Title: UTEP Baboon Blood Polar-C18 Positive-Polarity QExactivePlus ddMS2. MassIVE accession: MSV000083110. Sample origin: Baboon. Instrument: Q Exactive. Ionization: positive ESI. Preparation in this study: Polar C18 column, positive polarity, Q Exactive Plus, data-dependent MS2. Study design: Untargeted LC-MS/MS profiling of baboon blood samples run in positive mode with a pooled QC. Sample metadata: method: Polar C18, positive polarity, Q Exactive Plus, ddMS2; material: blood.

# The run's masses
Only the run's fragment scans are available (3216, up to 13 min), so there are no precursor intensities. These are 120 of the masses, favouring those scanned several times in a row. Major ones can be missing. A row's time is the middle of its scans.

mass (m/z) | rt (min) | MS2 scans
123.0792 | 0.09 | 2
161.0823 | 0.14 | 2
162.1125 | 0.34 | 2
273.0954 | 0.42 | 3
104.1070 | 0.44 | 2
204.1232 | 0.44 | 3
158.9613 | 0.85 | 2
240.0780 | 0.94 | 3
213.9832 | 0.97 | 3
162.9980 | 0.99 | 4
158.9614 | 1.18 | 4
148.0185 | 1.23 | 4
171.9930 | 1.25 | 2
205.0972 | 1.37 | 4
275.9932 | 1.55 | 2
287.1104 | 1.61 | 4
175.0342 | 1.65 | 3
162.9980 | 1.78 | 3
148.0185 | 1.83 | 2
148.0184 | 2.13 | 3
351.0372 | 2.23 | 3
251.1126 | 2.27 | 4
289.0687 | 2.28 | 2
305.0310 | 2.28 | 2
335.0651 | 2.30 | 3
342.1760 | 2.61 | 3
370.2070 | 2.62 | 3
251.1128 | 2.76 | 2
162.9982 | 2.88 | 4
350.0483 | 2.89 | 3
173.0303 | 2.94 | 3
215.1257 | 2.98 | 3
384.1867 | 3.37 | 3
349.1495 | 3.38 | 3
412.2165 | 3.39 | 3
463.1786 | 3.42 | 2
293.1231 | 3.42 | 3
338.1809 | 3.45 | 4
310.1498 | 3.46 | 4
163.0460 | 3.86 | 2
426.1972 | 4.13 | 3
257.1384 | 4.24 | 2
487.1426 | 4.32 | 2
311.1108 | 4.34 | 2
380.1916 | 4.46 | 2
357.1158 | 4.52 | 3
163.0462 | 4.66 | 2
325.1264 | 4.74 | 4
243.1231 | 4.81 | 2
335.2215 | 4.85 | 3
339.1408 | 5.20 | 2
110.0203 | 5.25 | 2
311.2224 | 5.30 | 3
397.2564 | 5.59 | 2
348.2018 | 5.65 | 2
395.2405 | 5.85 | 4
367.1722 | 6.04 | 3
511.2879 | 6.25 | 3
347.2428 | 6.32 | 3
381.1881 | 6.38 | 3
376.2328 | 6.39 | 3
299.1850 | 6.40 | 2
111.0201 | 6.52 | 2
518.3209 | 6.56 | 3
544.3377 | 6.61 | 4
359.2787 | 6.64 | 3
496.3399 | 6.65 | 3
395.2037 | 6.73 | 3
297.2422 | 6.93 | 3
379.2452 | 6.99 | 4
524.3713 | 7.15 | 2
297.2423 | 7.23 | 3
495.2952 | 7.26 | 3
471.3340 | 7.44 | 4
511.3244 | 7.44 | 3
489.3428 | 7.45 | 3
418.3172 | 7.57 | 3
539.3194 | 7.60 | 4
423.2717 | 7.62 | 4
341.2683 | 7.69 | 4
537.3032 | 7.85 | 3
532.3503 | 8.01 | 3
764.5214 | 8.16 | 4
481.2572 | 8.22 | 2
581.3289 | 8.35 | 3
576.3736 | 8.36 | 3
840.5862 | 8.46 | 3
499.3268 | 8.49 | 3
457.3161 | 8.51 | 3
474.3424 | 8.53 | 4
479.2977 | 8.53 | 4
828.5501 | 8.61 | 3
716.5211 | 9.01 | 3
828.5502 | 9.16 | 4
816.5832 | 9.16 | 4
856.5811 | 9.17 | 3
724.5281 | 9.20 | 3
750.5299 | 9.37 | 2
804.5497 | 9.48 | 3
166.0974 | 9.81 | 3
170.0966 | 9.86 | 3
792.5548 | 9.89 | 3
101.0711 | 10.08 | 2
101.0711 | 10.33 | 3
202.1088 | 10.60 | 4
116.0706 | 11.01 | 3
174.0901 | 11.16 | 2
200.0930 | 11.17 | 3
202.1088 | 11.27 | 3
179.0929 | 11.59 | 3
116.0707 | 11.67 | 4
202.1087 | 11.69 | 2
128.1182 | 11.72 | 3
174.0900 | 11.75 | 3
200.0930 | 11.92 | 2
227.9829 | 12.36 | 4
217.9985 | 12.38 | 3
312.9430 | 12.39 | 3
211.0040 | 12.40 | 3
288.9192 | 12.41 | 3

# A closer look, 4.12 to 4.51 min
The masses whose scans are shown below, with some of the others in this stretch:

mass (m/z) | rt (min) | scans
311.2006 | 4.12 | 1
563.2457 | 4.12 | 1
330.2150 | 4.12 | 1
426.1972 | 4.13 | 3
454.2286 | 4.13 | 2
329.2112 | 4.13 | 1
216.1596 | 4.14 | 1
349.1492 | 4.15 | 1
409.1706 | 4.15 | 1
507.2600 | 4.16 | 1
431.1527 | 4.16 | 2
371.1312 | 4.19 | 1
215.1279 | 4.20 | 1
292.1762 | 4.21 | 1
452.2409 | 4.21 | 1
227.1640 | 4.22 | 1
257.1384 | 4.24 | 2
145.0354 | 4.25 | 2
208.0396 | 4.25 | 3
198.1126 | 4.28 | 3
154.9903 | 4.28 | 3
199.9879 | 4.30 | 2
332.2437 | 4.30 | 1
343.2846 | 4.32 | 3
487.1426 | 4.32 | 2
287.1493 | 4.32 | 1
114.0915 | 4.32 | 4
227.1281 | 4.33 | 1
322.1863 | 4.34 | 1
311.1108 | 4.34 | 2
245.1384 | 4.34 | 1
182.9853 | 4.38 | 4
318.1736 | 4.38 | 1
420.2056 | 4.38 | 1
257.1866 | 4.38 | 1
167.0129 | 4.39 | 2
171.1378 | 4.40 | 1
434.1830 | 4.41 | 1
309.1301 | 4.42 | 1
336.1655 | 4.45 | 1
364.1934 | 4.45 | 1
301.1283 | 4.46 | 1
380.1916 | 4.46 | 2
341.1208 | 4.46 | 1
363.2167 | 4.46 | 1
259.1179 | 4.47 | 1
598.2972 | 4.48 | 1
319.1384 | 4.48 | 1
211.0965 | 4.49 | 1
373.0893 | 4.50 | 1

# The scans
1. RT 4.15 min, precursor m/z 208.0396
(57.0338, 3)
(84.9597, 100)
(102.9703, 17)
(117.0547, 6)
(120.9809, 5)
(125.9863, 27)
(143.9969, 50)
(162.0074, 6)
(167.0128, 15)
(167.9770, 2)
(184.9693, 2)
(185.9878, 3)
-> Probably not a sample metabolite as such: calcium adduct ion, CaC7H10N3O2+.

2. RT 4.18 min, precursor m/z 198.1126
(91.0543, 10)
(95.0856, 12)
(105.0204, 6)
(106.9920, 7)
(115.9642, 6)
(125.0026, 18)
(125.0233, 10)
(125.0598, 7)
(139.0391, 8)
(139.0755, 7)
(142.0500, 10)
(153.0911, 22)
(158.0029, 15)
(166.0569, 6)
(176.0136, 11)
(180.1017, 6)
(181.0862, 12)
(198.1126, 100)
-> Tentative composition C10H16NO3+.
Peaks: 198.1126: C10H16NO3+ (precursor) | 181.0862: C10H13O3+ (NH3 lost) | 180.1017: C10H14NO2+ (H2O lost) | 153.0911: C9H13O2+ (CH3NO lost) | 142.0500: C6H8NO3+ (C4H8 lost) | 139.0755: C8H11O2+ (C2H5NO lost) | 139.0391: C7H7O3+ (C3H9N lost) | 125.0598: C7H9O2+ (C3H7NO lost) | 125.0233: C6H5O3+ (C4H11N lost) | 95.0856: C7H11+ (C3H5NO3 lost) | 91.0543: C7H7+ (C3H9NO3 lost)

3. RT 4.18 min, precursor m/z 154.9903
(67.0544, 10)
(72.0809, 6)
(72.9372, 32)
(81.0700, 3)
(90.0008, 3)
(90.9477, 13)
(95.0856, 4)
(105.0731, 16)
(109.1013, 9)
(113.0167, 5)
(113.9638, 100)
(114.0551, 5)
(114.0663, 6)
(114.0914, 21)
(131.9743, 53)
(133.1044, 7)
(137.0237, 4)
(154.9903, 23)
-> Probably not a sample metabolite as such: iron adduct ion, FeC4H7N2O+.

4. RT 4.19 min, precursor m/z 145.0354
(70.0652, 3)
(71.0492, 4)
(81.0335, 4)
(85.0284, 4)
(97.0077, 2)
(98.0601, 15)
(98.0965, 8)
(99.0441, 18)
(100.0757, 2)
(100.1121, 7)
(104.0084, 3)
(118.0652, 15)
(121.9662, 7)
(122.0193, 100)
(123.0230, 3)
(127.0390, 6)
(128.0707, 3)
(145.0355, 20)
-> Fragments with one fitting formula: 99.0441 C5H7O2+.

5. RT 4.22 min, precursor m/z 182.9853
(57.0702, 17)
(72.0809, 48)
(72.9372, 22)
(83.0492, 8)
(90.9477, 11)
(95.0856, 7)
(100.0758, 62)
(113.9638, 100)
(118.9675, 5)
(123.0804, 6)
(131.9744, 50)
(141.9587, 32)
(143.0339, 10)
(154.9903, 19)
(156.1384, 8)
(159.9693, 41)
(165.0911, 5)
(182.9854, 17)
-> Probably not a sample metabolite as such: iron adduct ion, FeC5H7N2O2+.

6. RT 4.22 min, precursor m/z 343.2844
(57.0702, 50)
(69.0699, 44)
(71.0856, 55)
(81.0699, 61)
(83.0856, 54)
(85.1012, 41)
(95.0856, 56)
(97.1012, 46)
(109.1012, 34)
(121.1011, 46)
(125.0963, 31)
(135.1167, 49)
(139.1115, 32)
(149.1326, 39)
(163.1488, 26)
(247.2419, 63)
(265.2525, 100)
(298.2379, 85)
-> Tentatively 9-acetyloxyoctadecanoic acid, CCCCCCCCCC(CCCCCCCC(=O)O)OC(C)=O or a related isomer (C20H38O4, [M+H]+). Class: Fatty Acyls.
Peaks: 265.2525: C18H33O+ (C2H6O3 lost) | 247.2419: C18H31+ | 163.1488: C12H19+ | 149.1326: C11H17+ | 139.1115: C9H15O+ | 135.1167: C10H15+ | 125.0963: C8H13O+ | 121.1011: C9H13+ | 109.1012: C8H13+ | 97.1012: C7H13+ | 95.0856: C7H11+ | 85.1012: C6H13+ | 83.0856: C6H11+ | 81.0699: C6H9+ | 71.0856: C5H11+ | 69.0699: C5H9+ | 57.0702: C4H9+
Chance of each structure for C20H38O4 [M+H]+: 9-acetyloxyoctadecanoic acid, CCCCCCCCCC(CCCCCCCC(=O)O)OC(C)=O 4% | 12-acetyloxyoctadecanoic acid, CCCCCCC(CCCCCCCCCCC(=O)O)OC(C)=O 4% | 8-acetyloxyoctadecanoic acid, CCCCCCCCCCC(CCCCCCC(=O)O)OC(C)=O 4% | 10-acetyloxyoctadecanoic acid, CCCCCCCCC(CCCCCCCCC(=O)O)OC(C)=O 3% | other 85%

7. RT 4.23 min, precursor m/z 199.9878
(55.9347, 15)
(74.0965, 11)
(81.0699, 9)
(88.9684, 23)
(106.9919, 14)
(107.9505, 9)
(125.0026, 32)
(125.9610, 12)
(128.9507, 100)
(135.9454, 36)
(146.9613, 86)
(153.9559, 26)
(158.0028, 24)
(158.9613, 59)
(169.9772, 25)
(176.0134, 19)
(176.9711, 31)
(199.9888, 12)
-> Likely inorganic or metal-containing ion.

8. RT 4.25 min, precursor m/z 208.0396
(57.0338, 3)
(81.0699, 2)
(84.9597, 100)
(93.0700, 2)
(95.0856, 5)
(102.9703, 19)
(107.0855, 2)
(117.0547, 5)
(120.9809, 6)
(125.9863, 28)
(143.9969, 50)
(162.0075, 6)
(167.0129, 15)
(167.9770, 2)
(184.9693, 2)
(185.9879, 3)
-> Probably not a sample metabolite as such: calcium adduct ion, CaC7H10N3O2+.

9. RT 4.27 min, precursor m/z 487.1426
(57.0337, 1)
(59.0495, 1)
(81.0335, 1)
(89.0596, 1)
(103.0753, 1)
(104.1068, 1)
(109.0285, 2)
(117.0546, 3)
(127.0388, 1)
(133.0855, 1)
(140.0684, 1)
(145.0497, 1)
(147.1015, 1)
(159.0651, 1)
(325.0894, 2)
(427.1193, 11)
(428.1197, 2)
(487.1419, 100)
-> Ion C19H28NaO13+, likely [M+Na]+ of C19H28O13; structure open.
Peaks: 487.1419: C19H28NaO13+ (precursor) | 325.0894: C13H18NaO8+ (C6H10O5 lost) | 159.0651: C7H11O4+ | 147.1015: C7H15O3+ | 145.0497: C6H9O4+ | 133.0855: C6H13O3+ | 127.0388: C6H7O3+ | 117.0546: C5H9O3+ | 109.0285: C6H5O2+ | 103.0753: C5H11O2+ | 89.0596: C4H9O2+ | 81.0335: C5H5O+ | 59.0495: C3H7O+ | 57.0337: C3H5O+

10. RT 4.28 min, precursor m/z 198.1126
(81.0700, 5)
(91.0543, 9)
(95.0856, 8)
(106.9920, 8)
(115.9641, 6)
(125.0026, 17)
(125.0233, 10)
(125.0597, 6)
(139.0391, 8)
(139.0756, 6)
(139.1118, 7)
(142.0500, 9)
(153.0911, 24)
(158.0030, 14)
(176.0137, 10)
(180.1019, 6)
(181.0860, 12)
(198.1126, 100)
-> Tentative composition C10H16NO3+.
Peaks: 198.1126: C10H16NO3+ (precursor) | 181.0860: C10H13O3+ (NH3 lost) | 180.1019: C10H14NO2+ (H2O lost) | 153.0911: C9H13O2+ (CH3NO lost) | 142.0500: C6H8NO3+ (C4H8 lost) | 139.1118: C9H15O+ (CHNO2 lost) | 139.0756: C8H11O2+ (C2H5NO lost) | 139.0391: C7H7O3+ (C3H9N lost) | 125.0597: C7H9O2+ (C3H7NO lost) | 125.0233: C6H5O3+ (C4H11N lost) | 95.0856: C7H11+ (C3H5NO3 lost) | 91.0543: C7H7+ (C3H9NO3 lost) | 81.0700: C6H9+ (C4H7NO3 lost)

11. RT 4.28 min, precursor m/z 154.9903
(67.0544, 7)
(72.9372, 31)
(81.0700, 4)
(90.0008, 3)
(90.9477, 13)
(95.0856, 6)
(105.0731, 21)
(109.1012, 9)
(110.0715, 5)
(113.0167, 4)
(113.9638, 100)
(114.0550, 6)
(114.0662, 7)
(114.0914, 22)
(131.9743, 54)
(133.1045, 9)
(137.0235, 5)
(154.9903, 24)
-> Probably not a sample metabolite as such: iron adduct ion, FeC4H7N2O+.

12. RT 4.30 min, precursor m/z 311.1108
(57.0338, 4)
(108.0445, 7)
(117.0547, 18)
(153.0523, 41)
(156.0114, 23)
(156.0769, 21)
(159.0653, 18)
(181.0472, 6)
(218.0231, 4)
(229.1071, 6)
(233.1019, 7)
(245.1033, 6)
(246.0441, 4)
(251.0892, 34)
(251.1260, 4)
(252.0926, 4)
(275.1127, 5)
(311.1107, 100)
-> Neutral losses: C2H4O2 to 251.0892. Fragments with one fitting formula: 159.0653 C7H11O4+, 156.0769 C6H10N3O2+, 117.0547 C5H9O3+, 108.0445 C6H6NO+, 57.0338 C3H5O+.

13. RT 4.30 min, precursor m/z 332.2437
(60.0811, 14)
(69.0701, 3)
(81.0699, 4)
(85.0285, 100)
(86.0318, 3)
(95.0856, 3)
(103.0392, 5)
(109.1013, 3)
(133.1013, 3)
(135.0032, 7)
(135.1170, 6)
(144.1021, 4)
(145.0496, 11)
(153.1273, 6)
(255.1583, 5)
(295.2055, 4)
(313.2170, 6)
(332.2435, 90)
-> Lipid: CAR 10:0;O (C17H33NO5, [M+H]+).
Peaks: 332.2435: C17H34NO5+ (precursor) | 255.1583: C14H23O4+ | 153.1273: C10H17O+ (C7H17NO4 lost) | 145.0496: C6H9O4+ (C11H25NO lost) | 135.1170: C10H15+ | 103.0392: C4H7O3+ | 85.0285: C4H5O2+ | 81.0699: C6H9+ | 60.0811: C3H10N+

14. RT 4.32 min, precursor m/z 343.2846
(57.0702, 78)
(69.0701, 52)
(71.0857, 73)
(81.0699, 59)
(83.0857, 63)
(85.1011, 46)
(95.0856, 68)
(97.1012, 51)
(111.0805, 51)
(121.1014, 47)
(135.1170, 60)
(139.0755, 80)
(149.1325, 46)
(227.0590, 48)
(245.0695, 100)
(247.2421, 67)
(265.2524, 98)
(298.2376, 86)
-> Composition C20H39O4+; not identified further.
Peaks: 265.2524: C18H33O+ (C2H6O3 lost) | 247.2421: C18H31+ | 149.1325: C11H17+ | 139.0755: C8H11O2+ | 135.1170: C10H15+ | 121.1014: C9H13+ | 111.0805: C7H11O+ | 97.1012: C7H13+ | 95.0856: C7H11+ | 85.1011: C6H13+ | 83.0857: C6H11+ | 81.0699: C6H9+ | 71.0857: C5H11+ | 69.0701: C5H9+ | 57.0702: C4H9+

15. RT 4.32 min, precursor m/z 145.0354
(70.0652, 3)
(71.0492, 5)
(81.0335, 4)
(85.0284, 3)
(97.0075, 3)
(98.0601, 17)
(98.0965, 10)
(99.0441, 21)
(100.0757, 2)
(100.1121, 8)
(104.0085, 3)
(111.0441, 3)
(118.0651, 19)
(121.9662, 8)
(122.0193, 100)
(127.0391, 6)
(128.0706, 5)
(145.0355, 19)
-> Fragments with one fitting formula: 99.0441 C5H7O2+.

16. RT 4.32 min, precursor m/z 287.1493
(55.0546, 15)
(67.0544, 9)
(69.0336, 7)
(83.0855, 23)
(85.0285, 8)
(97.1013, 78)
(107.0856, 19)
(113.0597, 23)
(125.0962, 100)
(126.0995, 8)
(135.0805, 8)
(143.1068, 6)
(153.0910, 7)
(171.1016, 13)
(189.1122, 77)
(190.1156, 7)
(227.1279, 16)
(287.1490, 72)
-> Ion C14H23O6+, likely [M+H]+ of C14H22O6; structure open.
Peaks: 287.1490: C14H23O6+ (precursor) | 227.1279: C12H19O4+ (C2H4O2 lost) | 189.1122: C9H17O4+ (C5H6O2 lost) | 171.1016: C9H15O3+ (C5H8O3 lost) | 153.0910: C9H13O2+ (C5H10O4 lost) | 143.1068: C8H15O2+ (C6H8O4 lost) | 135.0805: C9H11O+ (C5H12O5 lost) | 125.0962: C8H13O+ (C6H10O5 lost) | 113.0597: C6H9O2+ (C8H14O4 lost) | 107.0856: C8H11+ (C6H12O6 lost) | 97.1013: C7H13+ (C7H10O6 lost) | 85.0285: C4H5O2+ | 83.0855: C6H11+ | 69.0336: C4H5O+ | 67.0544: C5H7+ | 55.0546: C4H7+

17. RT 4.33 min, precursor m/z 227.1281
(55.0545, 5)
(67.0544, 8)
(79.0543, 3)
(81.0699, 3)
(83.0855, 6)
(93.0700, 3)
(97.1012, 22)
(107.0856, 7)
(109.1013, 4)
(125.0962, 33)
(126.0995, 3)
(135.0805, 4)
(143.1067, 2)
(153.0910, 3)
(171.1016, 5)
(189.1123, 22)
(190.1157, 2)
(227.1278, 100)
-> Composition C12H19O4+; not identified further.
Peaks: 227.1278: C12H19O4+ (precursor) | 189.1123: C9H17O4+ (C3H2 lost) | 171.1016: C9H15O3+ (C3H4O lost) | 153.0910: C9H13O2+ (C3H6O2 lost) | 143.1067: C8H15O2+ (C4H4O2 lost) | 135.0805: C9H11O+ (C3H8O3 lost) | 125.0962: C8H13O+ (C4H6O3 lost) | 109.1013: C8H13+ (C4H6O4 lost) | 107.0856: C8H11+ (C4H8O4 lost) | 97.1012: C7H13+ (C5H6O4 lost) | 93.0700: C7H9+ (C5H10O4 lost) | 83.0855: C6H11+ (C6H8O4 lost) | 81.0699: C6H9+ (C6H10O4 lost) | 79.0543: C6H7+ (C6H12O4 lost) | 67.0544: C5H7+ (C7H12O4 lost) | 55.0545: C4H7+ (C8H12O4 lost)

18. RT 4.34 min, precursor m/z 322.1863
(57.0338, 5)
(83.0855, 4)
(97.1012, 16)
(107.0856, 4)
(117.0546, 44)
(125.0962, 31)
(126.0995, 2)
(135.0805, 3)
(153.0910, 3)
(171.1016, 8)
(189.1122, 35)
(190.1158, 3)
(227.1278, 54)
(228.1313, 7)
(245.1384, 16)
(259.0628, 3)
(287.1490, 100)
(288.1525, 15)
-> Tentative composition C14H28NO7+.
Peaks: 287.1490: C14H23O6+ (H2O + NH3 lost) | 245.1384: C12H21O5+ (C2H7NO2 lost) | 227.1278: C12H19O4+ | 189.1122: C9H17O4+ (C5H11NO3 lost) | 171.1016: C9H15O3+ (C5H13NO4 lost) | 125.0962: C8H13O+ (C6H15NO6 lost) | 117.0546: C5H9O3+ | 107.0856: C8H11+ | 97.1012: C7H13+ | 83.0855: C6H11+ | 57.0338: C3H5O+

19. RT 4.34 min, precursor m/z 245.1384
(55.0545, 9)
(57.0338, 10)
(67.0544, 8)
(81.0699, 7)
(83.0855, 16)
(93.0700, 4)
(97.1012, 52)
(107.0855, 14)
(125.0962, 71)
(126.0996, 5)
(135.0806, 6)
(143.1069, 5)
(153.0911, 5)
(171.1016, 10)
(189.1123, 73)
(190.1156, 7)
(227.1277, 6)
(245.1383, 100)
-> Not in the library, but it fragments like Diethyl 2-methyl-3-oxosuccinate (CCOC(=O)C(=O)C(C)C(=O)OCC) offset by +42.0470 = +C3H6. That gives C12H20O5 ([M+H]+). The scaffold is a hypothesis.
Peaks: 245.1383: C12H21O5+ (precursor) | 189.1123: C9H17O4+ (C3H4O lost) | 171.1016: C9H15O3+ (C3H6O2 lost) | 153.0911: C9H13O2+ (C3H8O3 lost) | 135.0806: C9H11O+ | 125.0962: C8H13O+ (C4H8O4 lost) | 107.0855: C8H11+ (C4H10O5 lost) | 97.1012: C7H13+ (C5H8O5 lost) | 93.0700: C7H9+ (C5H12O5 lost) | 83.0855: C6H11+ (C6H10O5 lost) | 81.0699: C6H9+ (C6H12O5 lost) | 67.0544: C5H7+ (C7H14O5 lost) | 57.0338: C3H5O+ (C9H16O4 lost) | 55.0545: C4H7+ (C8H14O5 lost)

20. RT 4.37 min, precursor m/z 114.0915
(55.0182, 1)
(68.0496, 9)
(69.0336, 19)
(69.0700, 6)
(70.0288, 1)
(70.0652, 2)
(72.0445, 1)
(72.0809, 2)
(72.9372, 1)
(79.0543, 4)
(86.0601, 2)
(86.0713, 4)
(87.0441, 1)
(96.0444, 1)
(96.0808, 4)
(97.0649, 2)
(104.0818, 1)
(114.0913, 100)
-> Composition C6H12NO+; not identified further.
Peaks: 114.0913: C6H12NO+ (precursor) | 97.0649: C6H9O+ (NH3 lost) | 96.0808: C6H10N+ (H2O lost) | 86.0601: C4H8NO+ (C2H4 lost) | 79.0543: C6H7+ (H2O + NH3 lost) | 72.0809: C4H10N+ (C2H2O lost) | 72.0445: C3H6NO+ (C3H6 lost) | 70.0652: C4H8N+ (C2H4O lost) | 70.0288: C3H4NO+ (C3H8 lost) | 69.0700: C5H9+ (CH3NO lost) | 69.0336: C4H5O+ (C2H7N lost) | 68.0496: C4H6N+ (C2H6O lost) | 55.0182: C3H3O+ (C3H9N lost)

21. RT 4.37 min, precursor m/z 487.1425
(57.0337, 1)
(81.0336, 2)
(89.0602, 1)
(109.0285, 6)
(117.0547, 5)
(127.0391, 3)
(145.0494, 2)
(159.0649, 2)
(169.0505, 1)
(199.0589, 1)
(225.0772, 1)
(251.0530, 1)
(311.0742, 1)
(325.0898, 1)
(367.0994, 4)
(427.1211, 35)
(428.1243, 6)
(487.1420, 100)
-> Ion C19H28NaO13+, likely [M+Na]+ of C19H28O13; structure open.
Peaks: 487.1420: C19H28NaO13+ (precursor) | 427.1211: C17H24NaO11+ (C2H4O2 lost) | 367.0994: C15H20NaO9+ (C4H8O4 lost) | 325.0898: C13H18NaO8+ (C6H10O5 lost) | 159.0649: C7H11O4+ | 145.0494: C6H9O4+ | 127.0391: C6H7O3+ | 117.0547: C5H9O3+ | 109.0285: C6H5O2+ | 81.0336: C5H5O+ | 57.0337: C3H5O+

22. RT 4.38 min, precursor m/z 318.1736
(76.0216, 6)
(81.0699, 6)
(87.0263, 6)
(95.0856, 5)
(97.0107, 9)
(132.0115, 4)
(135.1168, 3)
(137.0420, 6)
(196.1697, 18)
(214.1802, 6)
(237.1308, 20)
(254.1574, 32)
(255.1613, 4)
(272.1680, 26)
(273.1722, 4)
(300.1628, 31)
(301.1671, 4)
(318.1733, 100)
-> Ion C15H28NO4S+, likely [M+H]+ of C15H27NO4S; structure open. Class: Carboxylic acids and derivatives.
Peaks: 318.1733: C15H28NO4S+ (precursor) | 300.1628: C15H26NO3S+ (H2O lost) | 272.1680: C14H26NO2S+ (CH2O2 lost) | 254.1574: C14H24NOS+ (CH2O2 + H2O lost) | 237.1308: C14H21OS+ | 214.1802: C12H24NO2+ (C3H4O2S lost) | 196.1697: C12H22NO+ (C3H6O3S lost) | 137.0420: C8H9S+ | 135.1168: C10H15+ (C5H13NO4S lost) | 132.0115: C4H6NO2S+ (C11H22O2 lost) | 97.0107: C5H5S+ | 95.0856: C7H11+ | 87.0263: C4H7S+ | 81.0699: C6H9+ | 76.0216: C2H6NS+
Chance of each structure for C15H27NO4S [M+H]+: O=C(O)CCCCCCCCCCC1NC(C(=O)O)CS1 (in silico) 15% | O=C(O)CCCCCCCCC=CCNC(CS)C(=O)O (in silico) 5% | other 80%

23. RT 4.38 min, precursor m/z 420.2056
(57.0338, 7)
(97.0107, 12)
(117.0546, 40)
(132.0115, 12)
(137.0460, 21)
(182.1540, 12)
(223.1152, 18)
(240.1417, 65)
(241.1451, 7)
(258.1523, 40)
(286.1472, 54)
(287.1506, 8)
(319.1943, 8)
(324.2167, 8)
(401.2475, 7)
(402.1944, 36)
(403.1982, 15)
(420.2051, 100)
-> Candidate ion formulas, none certain: C19H34NO7S+ 0.39. Neutral losses: H2O to 402.1944, C6H10O5 to 258.1523, C6H12O6 to 240.1417. Fragments with one fitting formula: 137.0460 C5H5N4O+, 117.0546 C5H9O3+, 57.0338 C3H5O+.

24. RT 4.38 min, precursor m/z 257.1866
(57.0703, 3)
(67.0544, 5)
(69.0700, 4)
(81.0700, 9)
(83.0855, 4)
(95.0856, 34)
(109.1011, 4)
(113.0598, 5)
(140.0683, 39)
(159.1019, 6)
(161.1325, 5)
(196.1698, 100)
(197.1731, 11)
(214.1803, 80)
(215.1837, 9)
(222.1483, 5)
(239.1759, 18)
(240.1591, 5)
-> Ion C13H25N2O3+, likely [M+H]+ of C13H24N2O3; structure open.
Peaks: 240.1591: C13H22NO3+ (NH3 lost) | 239.1759: C13H23N2O2+ (H2O lost) | 222.1483: C13H20NO2+ (H2O + NH3 lost) | 214.1803: C12H24NO2+ (HNCO lost) | 196.1698: C12H22NO+ (CH3NO2 lost) | 161.1325: C12H17+ | 159.1019: C8H15O3+ (C5H10N2 lost) | 113.0598: C6H9O2+ (C7H16N2O lost) | 95.0856: C7H11+ (C6H14N2O3 lost) | 83.0855: C6H11+ (C7H14N2O3 lost) | 81.0700: C6H9+ (C7H16N2O3 lost) | 67.0544: C5H7+ (C8H18N2O3 lost)

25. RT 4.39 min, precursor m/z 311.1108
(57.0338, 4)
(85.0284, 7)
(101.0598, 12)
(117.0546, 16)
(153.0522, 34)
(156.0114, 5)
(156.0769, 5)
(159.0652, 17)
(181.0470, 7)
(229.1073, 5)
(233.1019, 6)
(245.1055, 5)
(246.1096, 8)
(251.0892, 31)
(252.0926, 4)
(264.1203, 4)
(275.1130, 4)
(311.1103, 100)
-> Neutral losses: C2H4O2 to 251.0892. Fragments with one fitting formula: 159.0652 C7H11O4+, 156.0769 C6H10N3O2+, 117.0546 C5H9O3+, 101.0598 C5H9O2+, 85.0284 C4H5O2+, 57.0338 C3H5O+.

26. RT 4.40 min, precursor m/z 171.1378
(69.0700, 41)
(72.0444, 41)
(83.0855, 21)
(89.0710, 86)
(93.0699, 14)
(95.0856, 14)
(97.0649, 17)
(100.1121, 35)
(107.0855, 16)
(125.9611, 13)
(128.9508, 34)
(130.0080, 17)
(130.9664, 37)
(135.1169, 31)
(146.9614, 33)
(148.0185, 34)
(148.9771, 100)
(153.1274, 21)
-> Ion C10H19O2+, likely [M+H]+ of C10H18O2; structure open.

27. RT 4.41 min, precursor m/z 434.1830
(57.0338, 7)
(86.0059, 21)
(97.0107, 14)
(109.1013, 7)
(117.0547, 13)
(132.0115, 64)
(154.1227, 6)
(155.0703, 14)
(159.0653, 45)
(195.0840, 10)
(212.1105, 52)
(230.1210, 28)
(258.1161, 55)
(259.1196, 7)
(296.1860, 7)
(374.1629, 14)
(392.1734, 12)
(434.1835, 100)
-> Candidate ion formulas, none certain: C19H32NO8S+ 0.23. Neutral losses: C2H2O to 392.1734, C2H4O2 to 374.1629. Fragments with one fitting formula: 159.0653 C7H11O4+, 155.0703 C8H11O3+, 154.1227 C9H16NO+, 117.0547 C5H9O3+, 109.1013 C8H13+, 57.0338 C3H5O+.

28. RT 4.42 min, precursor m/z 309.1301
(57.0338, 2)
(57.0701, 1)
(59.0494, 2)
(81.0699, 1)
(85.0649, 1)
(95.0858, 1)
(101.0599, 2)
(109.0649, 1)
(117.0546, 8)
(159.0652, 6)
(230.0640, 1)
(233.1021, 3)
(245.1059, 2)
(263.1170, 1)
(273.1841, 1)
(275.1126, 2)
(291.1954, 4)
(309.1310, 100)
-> Tentative composition C14H22NaO6+. This spectrum alone may not be enough to confirm it.
Peaks: 309.1310: C14H22NaO6+ (precursor) | 233.1021: C10H17O6+ (C4H5Na lost) | 159.0652: C7H11O4+ (C7H11NaO2 lost) | 117.0546: C5H9O3+ (C9H13NaO3 lost) | 109.0649: C7H9O+ | 101.0599: C5H9O2+ | 95.0858: C7H11+ | 85.0649: C5H9O+ | 81.0699: C6H9+ | 59.0494: C3H7O+ | 57.0701: C4H9+ | 57.0338: C3H5O+

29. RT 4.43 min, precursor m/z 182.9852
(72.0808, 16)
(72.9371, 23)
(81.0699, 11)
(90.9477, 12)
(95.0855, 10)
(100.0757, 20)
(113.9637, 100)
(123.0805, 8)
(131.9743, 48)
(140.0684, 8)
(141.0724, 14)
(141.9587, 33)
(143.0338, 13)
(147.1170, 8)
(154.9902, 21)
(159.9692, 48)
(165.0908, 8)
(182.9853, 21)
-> Probably not a sample metabolite as such: iron adduct ion, FeC5H7N2O2+. A better scan would help confirm this.

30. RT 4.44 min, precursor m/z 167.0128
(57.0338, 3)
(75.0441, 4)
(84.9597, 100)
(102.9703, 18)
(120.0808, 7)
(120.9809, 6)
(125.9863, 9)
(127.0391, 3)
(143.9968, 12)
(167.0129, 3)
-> Likely inorganic or metal-containing ion.

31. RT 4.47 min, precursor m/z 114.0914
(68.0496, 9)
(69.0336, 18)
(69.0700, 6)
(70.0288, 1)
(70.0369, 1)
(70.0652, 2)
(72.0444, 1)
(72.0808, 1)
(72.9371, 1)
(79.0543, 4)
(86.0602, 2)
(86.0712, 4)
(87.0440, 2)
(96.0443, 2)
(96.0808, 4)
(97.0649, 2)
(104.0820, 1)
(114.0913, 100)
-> Composition C6H12NO+; not identified further.
Peaks: 114.0913: C6H12NO+ (precursor) | 97.0649: C6H9O+ (NH3 lost) | 96.0808: C6H10N+ (H2O lost) | 86.0602: C4H8NO+ (C2H4 lost) | 79.0543: C6H7+ (H2O + NH3 lost) | 72.0808: C4H10N+ (C2H2O lost) | 72.0444: C3H6NO+ (C3H6 lost) | 70.0652: C4H8N+ (C2H4O lost) | 70.0288: C3H4NO+ (C3H8 lost) | 69.0700: C5H9+ (CH3NO lost) | 69.0336: C4H5O+ (C2H7N lost) | 68.0496: C4H6N+ (C2H6O lost)

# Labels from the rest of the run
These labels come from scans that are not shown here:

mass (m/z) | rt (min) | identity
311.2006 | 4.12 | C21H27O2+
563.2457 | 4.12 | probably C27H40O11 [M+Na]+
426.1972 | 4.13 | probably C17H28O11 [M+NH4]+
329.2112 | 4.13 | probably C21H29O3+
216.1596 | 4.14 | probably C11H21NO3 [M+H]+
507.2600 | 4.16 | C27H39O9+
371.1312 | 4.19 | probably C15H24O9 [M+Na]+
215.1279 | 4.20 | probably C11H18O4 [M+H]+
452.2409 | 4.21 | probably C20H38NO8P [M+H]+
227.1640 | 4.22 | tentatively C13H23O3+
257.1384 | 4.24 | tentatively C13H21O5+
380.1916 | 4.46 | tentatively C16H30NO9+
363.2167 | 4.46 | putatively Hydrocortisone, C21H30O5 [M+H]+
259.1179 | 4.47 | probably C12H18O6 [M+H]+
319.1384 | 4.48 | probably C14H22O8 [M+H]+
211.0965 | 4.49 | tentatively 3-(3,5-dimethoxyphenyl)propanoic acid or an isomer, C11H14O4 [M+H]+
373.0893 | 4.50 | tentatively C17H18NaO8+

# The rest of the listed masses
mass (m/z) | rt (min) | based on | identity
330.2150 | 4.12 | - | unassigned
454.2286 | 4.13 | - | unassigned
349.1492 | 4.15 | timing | probably [M+H]+ of the molecule that gives 371.1312 (C15H24O9)
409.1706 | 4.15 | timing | probably [M+H]+ of the molecule that gives 426.1972 (C17H28O11)
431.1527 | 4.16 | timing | probably [M+Na]+ of the molecule that gives 426.1972 (C17H28O11)
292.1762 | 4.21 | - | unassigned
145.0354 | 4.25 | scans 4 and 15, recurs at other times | unassigned (perhaps background, or a peak's tail)
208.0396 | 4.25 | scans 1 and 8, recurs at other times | probably a calcium adduct ion (perhaps background, or a peak's tail)
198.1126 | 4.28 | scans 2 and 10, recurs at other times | tentatively C10H16NO3+ (perhaps background, or a peak's tail)
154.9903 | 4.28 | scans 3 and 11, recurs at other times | probably an iron adduct ion (perhaps background, or a peak's tail)
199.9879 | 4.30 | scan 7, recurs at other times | probably an inorganic or metal-containing ion (perhaps background, or a peak's tail)
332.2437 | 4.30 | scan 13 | CAR 10:0;O, C17H33NO5 [M+H]+
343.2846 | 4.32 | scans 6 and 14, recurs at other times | tentatively 9-acetyloxyoctadecanoic acid or an isomer, C20H38O4 [M+H]+ (perhaps background, or a peak's tail)
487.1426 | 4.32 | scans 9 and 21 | probably C19H28O13 [M+Na]+
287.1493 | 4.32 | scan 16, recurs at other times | probably C14H22O6 [M+H]+ (perhaps background, or a peak's tail)
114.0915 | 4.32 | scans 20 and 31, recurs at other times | C6H12NO+ (perhaps background, or a peak's tail)
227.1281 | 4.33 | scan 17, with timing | probably [M+H-H2O]+ of the molecule that gives 245.1384 (C12H20O5)
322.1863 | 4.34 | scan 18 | tentatively C14H28NO7+
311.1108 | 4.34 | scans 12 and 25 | unassigned
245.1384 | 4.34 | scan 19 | probably C12H20O5 [M+H]+
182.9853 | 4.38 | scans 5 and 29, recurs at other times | probably an iron adduct ion (perhaps background, or a peak's tail)
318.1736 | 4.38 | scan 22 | probably C15H27NO4S [M+H]+
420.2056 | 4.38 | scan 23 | unassigned
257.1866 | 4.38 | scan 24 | probably C13H24N2O3 [M+H]+
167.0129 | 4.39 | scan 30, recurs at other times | probably an inorganic or metal-containing ion (perhaps background, or a peak's tail)
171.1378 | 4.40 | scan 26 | probably C10H18O2 [M+H]+
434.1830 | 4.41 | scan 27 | unassigned
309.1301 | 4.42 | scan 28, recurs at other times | tentatively C14H22NaO6+ (perhaps background, or a peak's tail)
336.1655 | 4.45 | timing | probably [M+NH4]+ of the molecule that gives 319.1384 (C14H22O8)
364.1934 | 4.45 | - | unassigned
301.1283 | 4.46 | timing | probably [M+H-H2O]+ of the molecule that gives 319.1384 (C14H22O8)
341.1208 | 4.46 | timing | probably [M+Na]+ of the molecule that gives 319.1384 (C14H22O8)
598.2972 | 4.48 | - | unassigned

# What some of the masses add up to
- At 4.13 min, 3 masses probably come from one molecule, C17H28O11: 426.1972 [M+NH4]+, 409.1706 [M+H]+ and 431.1527 [M+Na]+.
- At 4.19 min, 2 masses probably come from one molecule, C15H24O9: 371.1312 [M+Na]+ and 349.1492 [M+H]+.
- At 4.34 min, 2 masses probably come from one molecule, C12H20O5: 245.1384 [M+H]+ and 227.1281 [M+H-H2O]+.
- At 4.48 min, 4 masses probably come from one molecule, C14H22O8: 319.1384 [M+H]+, 341.1208 [M+Na]+, 336.1655 [M+NH4]+ and 301.1283 [M+H-H2O]+.